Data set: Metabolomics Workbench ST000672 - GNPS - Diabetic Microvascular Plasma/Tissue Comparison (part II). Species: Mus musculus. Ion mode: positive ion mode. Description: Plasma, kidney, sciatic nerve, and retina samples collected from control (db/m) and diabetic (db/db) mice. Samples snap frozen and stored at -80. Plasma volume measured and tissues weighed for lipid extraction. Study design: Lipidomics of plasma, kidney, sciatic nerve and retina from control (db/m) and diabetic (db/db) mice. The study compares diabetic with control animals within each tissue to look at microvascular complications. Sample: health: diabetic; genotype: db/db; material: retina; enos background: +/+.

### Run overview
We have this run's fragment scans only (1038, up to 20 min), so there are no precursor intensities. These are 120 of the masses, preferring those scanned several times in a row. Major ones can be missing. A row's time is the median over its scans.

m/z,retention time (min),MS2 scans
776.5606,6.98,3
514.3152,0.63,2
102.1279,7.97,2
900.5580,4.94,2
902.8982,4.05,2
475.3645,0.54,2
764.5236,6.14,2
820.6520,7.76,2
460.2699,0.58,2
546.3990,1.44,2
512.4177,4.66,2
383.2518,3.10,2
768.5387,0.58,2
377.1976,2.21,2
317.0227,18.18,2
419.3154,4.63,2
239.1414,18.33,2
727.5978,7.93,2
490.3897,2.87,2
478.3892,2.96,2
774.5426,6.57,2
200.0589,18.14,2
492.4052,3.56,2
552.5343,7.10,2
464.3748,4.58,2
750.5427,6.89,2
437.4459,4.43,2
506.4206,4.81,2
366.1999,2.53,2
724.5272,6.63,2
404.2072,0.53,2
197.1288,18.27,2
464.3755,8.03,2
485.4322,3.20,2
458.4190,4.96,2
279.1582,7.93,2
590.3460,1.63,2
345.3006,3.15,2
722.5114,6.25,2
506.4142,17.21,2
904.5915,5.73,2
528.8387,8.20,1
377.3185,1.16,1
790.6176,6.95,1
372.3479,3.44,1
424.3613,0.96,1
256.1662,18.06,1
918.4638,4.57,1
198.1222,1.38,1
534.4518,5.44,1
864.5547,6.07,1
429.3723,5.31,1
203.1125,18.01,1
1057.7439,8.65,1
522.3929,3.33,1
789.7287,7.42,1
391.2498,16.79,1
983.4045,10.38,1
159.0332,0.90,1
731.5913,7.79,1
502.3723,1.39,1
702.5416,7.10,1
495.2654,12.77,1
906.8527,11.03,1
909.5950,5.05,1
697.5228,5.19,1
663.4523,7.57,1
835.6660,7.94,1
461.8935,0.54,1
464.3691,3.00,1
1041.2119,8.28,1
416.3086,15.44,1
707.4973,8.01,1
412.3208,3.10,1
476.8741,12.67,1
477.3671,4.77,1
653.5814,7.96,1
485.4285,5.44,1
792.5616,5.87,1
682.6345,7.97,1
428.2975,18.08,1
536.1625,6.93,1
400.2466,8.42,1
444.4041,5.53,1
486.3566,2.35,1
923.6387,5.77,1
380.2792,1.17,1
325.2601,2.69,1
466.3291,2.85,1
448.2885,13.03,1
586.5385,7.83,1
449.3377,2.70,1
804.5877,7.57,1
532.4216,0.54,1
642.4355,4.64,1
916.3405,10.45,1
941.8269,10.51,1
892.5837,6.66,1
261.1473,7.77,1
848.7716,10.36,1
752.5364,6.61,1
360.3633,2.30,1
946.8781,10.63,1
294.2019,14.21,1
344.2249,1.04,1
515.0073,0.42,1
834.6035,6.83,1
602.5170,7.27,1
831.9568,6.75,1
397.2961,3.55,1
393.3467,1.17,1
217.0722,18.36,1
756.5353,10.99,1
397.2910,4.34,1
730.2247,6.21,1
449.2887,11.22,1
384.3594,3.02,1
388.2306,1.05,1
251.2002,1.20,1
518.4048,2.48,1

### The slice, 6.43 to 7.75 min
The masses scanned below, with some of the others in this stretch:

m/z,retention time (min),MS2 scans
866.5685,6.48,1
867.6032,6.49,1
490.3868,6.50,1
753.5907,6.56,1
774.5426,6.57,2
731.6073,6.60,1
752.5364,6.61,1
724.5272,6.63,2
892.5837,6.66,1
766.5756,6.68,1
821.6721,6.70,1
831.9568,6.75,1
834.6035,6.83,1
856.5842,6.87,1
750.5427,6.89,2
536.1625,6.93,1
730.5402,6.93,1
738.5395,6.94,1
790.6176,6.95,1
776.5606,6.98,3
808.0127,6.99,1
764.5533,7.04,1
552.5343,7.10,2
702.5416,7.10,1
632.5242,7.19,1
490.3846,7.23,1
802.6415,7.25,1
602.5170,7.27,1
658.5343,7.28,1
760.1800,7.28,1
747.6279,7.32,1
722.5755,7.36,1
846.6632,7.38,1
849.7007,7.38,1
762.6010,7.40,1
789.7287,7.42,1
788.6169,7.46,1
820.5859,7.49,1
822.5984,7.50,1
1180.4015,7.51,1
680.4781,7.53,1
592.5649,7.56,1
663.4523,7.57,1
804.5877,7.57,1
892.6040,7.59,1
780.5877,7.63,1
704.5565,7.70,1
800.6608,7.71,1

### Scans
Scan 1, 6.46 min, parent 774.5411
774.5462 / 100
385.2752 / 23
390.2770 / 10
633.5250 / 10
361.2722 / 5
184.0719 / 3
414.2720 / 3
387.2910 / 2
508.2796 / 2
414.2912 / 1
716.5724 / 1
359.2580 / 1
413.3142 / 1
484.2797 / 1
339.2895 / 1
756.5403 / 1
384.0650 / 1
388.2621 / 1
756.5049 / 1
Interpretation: Composition C45H77NO7P+; not identified further. (p = 1.00).
Peaks: 184.0719 C5H15NO4P+; 361.2722 C23H37O3+; 387.2910 C25H39O3+; 508.2796 C27H43NO6P+; 633.5250 C43H69O3+; 774.5462 precursor

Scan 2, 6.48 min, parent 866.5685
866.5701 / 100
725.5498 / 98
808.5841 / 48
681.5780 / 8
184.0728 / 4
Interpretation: Composition C51H81NO8P+; not identified further. (p = 1.00).
Peaks: 184.0728 C5H15NO4P+; 725.5498 C49H73O4+; 866.5701 precursor

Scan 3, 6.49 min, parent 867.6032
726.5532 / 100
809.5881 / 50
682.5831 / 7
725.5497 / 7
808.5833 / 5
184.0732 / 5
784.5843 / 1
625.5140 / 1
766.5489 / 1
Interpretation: Tentative composition C48H85NO10P+. What was isolated is the M+1 isotope of that ion.

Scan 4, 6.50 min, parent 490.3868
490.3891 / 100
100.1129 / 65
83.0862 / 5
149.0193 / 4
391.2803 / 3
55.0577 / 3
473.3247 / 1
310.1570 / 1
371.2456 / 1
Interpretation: Likely formula C30H51NO4 ([M+H]+, ion C30H52NO4+). (p = 0.79).
Peaks: 83.0862 C6H11+; 100.1129 C6H14N+; 490.3891 precursor

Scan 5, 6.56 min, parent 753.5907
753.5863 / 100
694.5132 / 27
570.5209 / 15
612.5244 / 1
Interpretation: Lipid SM 36:1;O2 (C41H83N2O6P, [M+Na]+); chains and positions are not fixed. (p = 0.95).
Peaks: 694.5132 C38H74NNaO6P+; 753.5863 precursor

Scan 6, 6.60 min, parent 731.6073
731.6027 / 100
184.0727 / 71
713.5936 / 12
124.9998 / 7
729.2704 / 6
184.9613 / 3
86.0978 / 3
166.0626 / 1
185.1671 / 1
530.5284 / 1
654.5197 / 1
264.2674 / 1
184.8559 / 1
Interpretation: Appears at about the same time as scan 5, and the two masses fit one molecule, C41H83N2O6P, as [M+Na]+ there and [M+H]+ here. Level 3: SM 36:1;O2 | C41H83N2O6P | [M+H]+. Sum composition; the individual chains are not resolved.
Peaks: 124.9998 C2H6O4P+; 184.0727 C5H15NO4P+; 713.5936 C41H82N2O5P+; 731.6027 precursor

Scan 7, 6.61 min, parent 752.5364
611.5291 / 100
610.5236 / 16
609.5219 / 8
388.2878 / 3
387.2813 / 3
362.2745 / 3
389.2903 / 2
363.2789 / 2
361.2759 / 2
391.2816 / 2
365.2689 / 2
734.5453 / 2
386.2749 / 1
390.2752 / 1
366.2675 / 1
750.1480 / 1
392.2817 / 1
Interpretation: Composition C41H80KNO6P+; not identified further. This ion alone may not settle the call. (p = 0.96).
Peaks: 610.5236 C40H68NO3+

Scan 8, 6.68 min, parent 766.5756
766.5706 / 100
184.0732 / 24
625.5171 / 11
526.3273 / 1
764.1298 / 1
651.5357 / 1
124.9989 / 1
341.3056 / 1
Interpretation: Level 3: PC O-36:5 | C44H80NO7P | [M+H]+.
Peaks: 184.0732 C5H15NO4P+; 526.3273 C28H49NO6P+; 766.5706 precursor

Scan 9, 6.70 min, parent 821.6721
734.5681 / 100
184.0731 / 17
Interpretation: Composition C45H94N2O8P+; not identified further. (p = 0.97).
Peaks: 184.0731 C5H15NO4P+; 734.5681 C40H81NO8P+

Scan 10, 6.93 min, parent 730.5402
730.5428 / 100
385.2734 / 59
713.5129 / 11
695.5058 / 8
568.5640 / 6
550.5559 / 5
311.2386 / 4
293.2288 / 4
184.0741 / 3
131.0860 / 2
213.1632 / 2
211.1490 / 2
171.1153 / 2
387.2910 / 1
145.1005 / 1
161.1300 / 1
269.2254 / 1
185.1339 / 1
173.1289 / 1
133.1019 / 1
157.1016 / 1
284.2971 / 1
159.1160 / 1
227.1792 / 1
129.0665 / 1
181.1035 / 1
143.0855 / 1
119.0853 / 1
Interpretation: [M+NH4]+ of DG 22:6_22:6, C47H68O5 (rule-based lipid annotation).
Peaks: 293.2288 C22H29+; 311.2386 C22H31O+; 385.2734 C25H37O3+; 695.5058 C47H67O4+; 713.5129 C47H69O5+; 730.5428 precursor

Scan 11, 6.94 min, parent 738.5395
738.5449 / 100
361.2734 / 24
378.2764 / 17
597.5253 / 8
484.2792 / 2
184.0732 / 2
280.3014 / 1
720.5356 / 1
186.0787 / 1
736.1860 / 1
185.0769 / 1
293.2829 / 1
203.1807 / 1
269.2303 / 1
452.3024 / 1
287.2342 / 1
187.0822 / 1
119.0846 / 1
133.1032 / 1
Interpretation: Composition C42H77NO7P+; not identified further. (p = 1.00).
Peaks: 184.0732 C5H15NO4P+; 203.1807 C15H23+; 280.3014 C19H38N+; 293.2829 C20H37O+; 361.2734 C23H37O3+; 484.2792 C25H43NO6P+; 597.5253 C40H69O3+; 720.5356 C42H75NO6P+; 738.5449 precursor

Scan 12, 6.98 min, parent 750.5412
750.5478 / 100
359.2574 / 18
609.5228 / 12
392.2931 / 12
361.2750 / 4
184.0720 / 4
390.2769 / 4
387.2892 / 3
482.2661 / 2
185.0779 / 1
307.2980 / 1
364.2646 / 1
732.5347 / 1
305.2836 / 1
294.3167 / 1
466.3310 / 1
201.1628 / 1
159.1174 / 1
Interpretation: Composition C43H77NO7P+; not identified further. (p = 1.00). Likely class: Glycerophospholipids.
Peaks: 184.0720 C5H15NO4P+; 305.2836 C21H37O+; 307.2980 C21H39O+; 359.2574 C23H35O3+; 361.2750 C23H37O3+; 387.2892 C25H39O3+; 482.2661 C25H41NO6P+; 732.5347 C43H75NO6P+; 750.5478 precursor

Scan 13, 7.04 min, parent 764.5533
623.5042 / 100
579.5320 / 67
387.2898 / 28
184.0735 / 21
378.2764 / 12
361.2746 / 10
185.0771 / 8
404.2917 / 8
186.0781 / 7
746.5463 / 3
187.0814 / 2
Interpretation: Composition C44H79NO7P+; not identified further. (p = 0.95). Likely class: Glycerophospholipids.
Peaks: 184.0735 C5H15NO4P+; 361.2746 C23H37O3+; 387.2898 C25H39O3+

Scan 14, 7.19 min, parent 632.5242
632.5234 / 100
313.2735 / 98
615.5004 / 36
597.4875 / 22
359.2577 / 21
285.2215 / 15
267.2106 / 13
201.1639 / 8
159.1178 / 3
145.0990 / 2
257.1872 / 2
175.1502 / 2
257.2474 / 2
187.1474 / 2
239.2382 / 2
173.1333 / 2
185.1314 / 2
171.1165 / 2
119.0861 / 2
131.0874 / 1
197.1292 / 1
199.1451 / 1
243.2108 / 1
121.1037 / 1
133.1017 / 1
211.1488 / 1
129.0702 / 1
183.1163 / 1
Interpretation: The fragments point to diacylglycerol: DG 16:0_20:5, C39H66O5, [M+NH4]+. Chain lengths come from the fragments; sn-positions and double-bond positions are open.
Peaks: 201.1639 C15H21+; 267.2106 C20H27+; 285.2215 C20H29O+; 313.2735 C19H37O3+; 359.2577 C23H35O3+; 597.4875 C39H65O4+; 615.5004 C39H67O5+; 632.5234 precursor

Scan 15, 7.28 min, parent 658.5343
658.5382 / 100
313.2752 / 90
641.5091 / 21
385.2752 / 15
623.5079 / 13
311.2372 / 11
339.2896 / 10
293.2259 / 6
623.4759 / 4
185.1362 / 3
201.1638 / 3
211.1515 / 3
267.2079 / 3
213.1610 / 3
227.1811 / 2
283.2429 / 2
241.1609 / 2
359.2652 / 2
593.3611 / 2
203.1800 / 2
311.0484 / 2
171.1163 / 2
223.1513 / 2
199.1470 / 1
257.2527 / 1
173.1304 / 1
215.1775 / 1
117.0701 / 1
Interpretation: Tentative: DG 16:0_22:6 (C41H68O5, [M+NH4]+).
Peaks: 171.1163 C13H15+; 199.1470 C15H19+; 201.1638 C15H21+; 203.1800 C15H23+; 227.1811 C17H23+; 283.2429 C21H31+; 293.2259 C22H29+; 311.2372 C22H31O+; 313.2752 C19H37O3+; 385.2752 C25H37O3+; 623.5079 C41H67O4+; 658.5382 precursor

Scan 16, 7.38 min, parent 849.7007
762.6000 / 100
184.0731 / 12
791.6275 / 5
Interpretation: Composition C47H98N2O8P+; not identified further. (p = 0.96).
Peaks: 184.0731 C5H15NO4P+; 762.6000 C42H85NO8P+; 791.6275 C43H88N2O8P+

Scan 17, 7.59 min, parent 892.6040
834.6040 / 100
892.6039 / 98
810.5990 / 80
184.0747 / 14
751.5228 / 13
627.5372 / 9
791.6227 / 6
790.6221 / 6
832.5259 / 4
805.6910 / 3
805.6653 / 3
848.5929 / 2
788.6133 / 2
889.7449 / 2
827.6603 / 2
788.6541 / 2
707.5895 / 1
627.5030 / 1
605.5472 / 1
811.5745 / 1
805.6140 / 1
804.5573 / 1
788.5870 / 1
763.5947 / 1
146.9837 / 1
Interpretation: A weak lead: PS 42:3, C48H88NO10P, [M+Na]+. This ion alone may not settle the call. (p = 0.66)

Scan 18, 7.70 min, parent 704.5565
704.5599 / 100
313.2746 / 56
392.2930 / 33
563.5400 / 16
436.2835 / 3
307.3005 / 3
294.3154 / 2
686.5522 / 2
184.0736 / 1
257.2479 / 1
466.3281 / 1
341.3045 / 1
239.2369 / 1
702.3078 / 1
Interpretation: Likely formula C39H78NO7P ([M+H]+, ion C39H79NO7P+). (p = 1.00).
Peaks: 294.3154 C20H40N+; 307.3005 C21H39O+; 313.2746 C19H37O3+; 392.2930 C20H43NO4P+; 436.2835 C21H43NO6P+; 563.5400 C37H71O3+; 704.5599 precursor

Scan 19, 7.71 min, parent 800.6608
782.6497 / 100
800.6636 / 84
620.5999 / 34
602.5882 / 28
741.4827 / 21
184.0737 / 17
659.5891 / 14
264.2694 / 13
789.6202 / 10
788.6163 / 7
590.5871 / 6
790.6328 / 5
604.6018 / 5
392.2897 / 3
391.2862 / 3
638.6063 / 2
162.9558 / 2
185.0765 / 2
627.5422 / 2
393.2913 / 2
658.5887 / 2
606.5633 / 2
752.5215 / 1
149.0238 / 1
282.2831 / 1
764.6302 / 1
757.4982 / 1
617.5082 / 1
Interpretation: Lipid HexCer 40:1;O3 (C46H89NO9, [M+H]+); chains and positions are not fixed. (p = 0.93).
Peaks: 264.2694 C18H34N+; 590.5871 C39H76NO2+; 602.5882 C40H76NO2+; 604.6018 C40H78NO2+; 620.5999 C40H78NO3+; 782.6497 C46H88NO8+; 800.6636 precursor

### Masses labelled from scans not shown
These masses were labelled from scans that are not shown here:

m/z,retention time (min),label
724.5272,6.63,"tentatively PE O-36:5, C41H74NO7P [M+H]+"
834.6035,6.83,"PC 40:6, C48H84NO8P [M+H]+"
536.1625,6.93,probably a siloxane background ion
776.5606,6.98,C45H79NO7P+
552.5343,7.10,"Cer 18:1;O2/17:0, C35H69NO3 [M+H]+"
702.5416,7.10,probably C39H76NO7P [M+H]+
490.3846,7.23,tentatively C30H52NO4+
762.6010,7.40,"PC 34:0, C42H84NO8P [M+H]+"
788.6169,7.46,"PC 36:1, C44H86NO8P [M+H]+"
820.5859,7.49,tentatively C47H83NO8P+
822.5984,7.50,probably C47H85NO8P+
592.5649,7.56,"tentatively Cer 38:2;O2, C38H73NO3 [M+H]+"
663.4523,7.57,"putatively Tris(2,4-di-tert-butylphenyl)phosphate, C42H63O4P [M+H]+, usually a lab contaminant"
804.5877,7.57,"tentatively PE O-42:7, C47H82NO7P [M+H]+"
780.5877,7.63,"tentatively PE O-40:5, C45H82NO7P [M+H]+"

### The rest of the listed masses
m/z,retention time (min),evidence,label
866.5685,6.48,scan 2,C51H81NO8P+
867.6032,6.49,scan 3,perhaps an isotope peak of C48H85NO10P+
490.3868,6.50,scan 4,probably C30H51NO4 [M+H]+
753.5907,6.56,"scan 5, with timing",probably [M+Na]+ of the molecule that gives 731.6073 (SM 36:1;O2)
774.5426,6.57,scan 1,C45H77NO7P+
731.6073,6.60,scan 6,"SM 36:1;O2, C41H83N2O6P [M+H]+"
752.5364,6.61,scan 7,probably C41H80KNO6P+
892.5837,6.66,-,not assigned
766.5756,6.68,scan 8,"PC O-36:5, C44H80NO7P [M+H]+"
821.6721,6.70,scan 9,C45H94N2O8P+
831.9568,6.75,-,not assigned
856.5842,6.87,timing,probably [M+Na]+ of the molecule that gives 834.6035 (PC 40:6)
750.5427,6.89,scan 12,C43H77NO7P+
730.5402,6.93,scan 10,"DG 22:6_22:6, C47H68O5 [M+NH4]+"
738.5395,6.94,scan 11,C42H77NO7P+
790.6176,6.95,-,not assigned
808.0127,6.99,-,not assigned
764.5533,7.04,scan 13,C44H79NO7P+
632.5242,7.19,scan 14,"DG 16:0_20:5, C39H66O5 [M+NH4]+"
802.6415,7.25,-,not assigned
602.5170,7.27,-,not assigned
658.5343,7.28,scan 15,"tentatively DG 16:0_22:6 or an isomer, C41H68O5 [M+NH4]+"
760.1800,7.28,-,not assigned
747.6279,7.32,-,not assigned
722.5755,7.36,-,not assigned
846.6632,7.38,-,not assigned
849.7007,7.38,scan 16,C47H98N2O8P+
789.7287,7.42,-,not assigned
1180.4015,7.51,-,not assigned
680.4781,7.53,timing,"probably [M+NH4]+ of the molecule that gives 663.4523 (putatively Tris(2,4-di-tert-butylphenyl)phosphate), usually a lab contaminant"
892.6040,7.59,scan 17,"tentatively PS 42:3, C48H88NO10P [M+Na]+"
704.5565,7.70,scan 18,probably C39H78NO7P [M+H]+
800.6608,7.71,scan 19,"HexCer 40:1;O3, C46H89NO9 [M+H]+"

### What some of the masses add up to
- At 6.60 min, 2 masses probably come from one molecule, SM 36:1;O2 (C41H83N2O6P): 731.6073 [M+H]+ and 753.5907 [M+Na]+.
- At 6.83 min, 2 masses probably come from one molecule, PC 40:6 (C48H84NO8P): 834.6035 [M+H]+ and 856.5842 [M+Na]+.
- At 7.57 min, 2 masses probably come from one molecule, putatively Tris(2,4-di-tert-butylphenyl)phosphate (C42H63O4P), usually a lab contaminant: 663.4523 [M+H]+ and 680.4781 [M+NH4]+.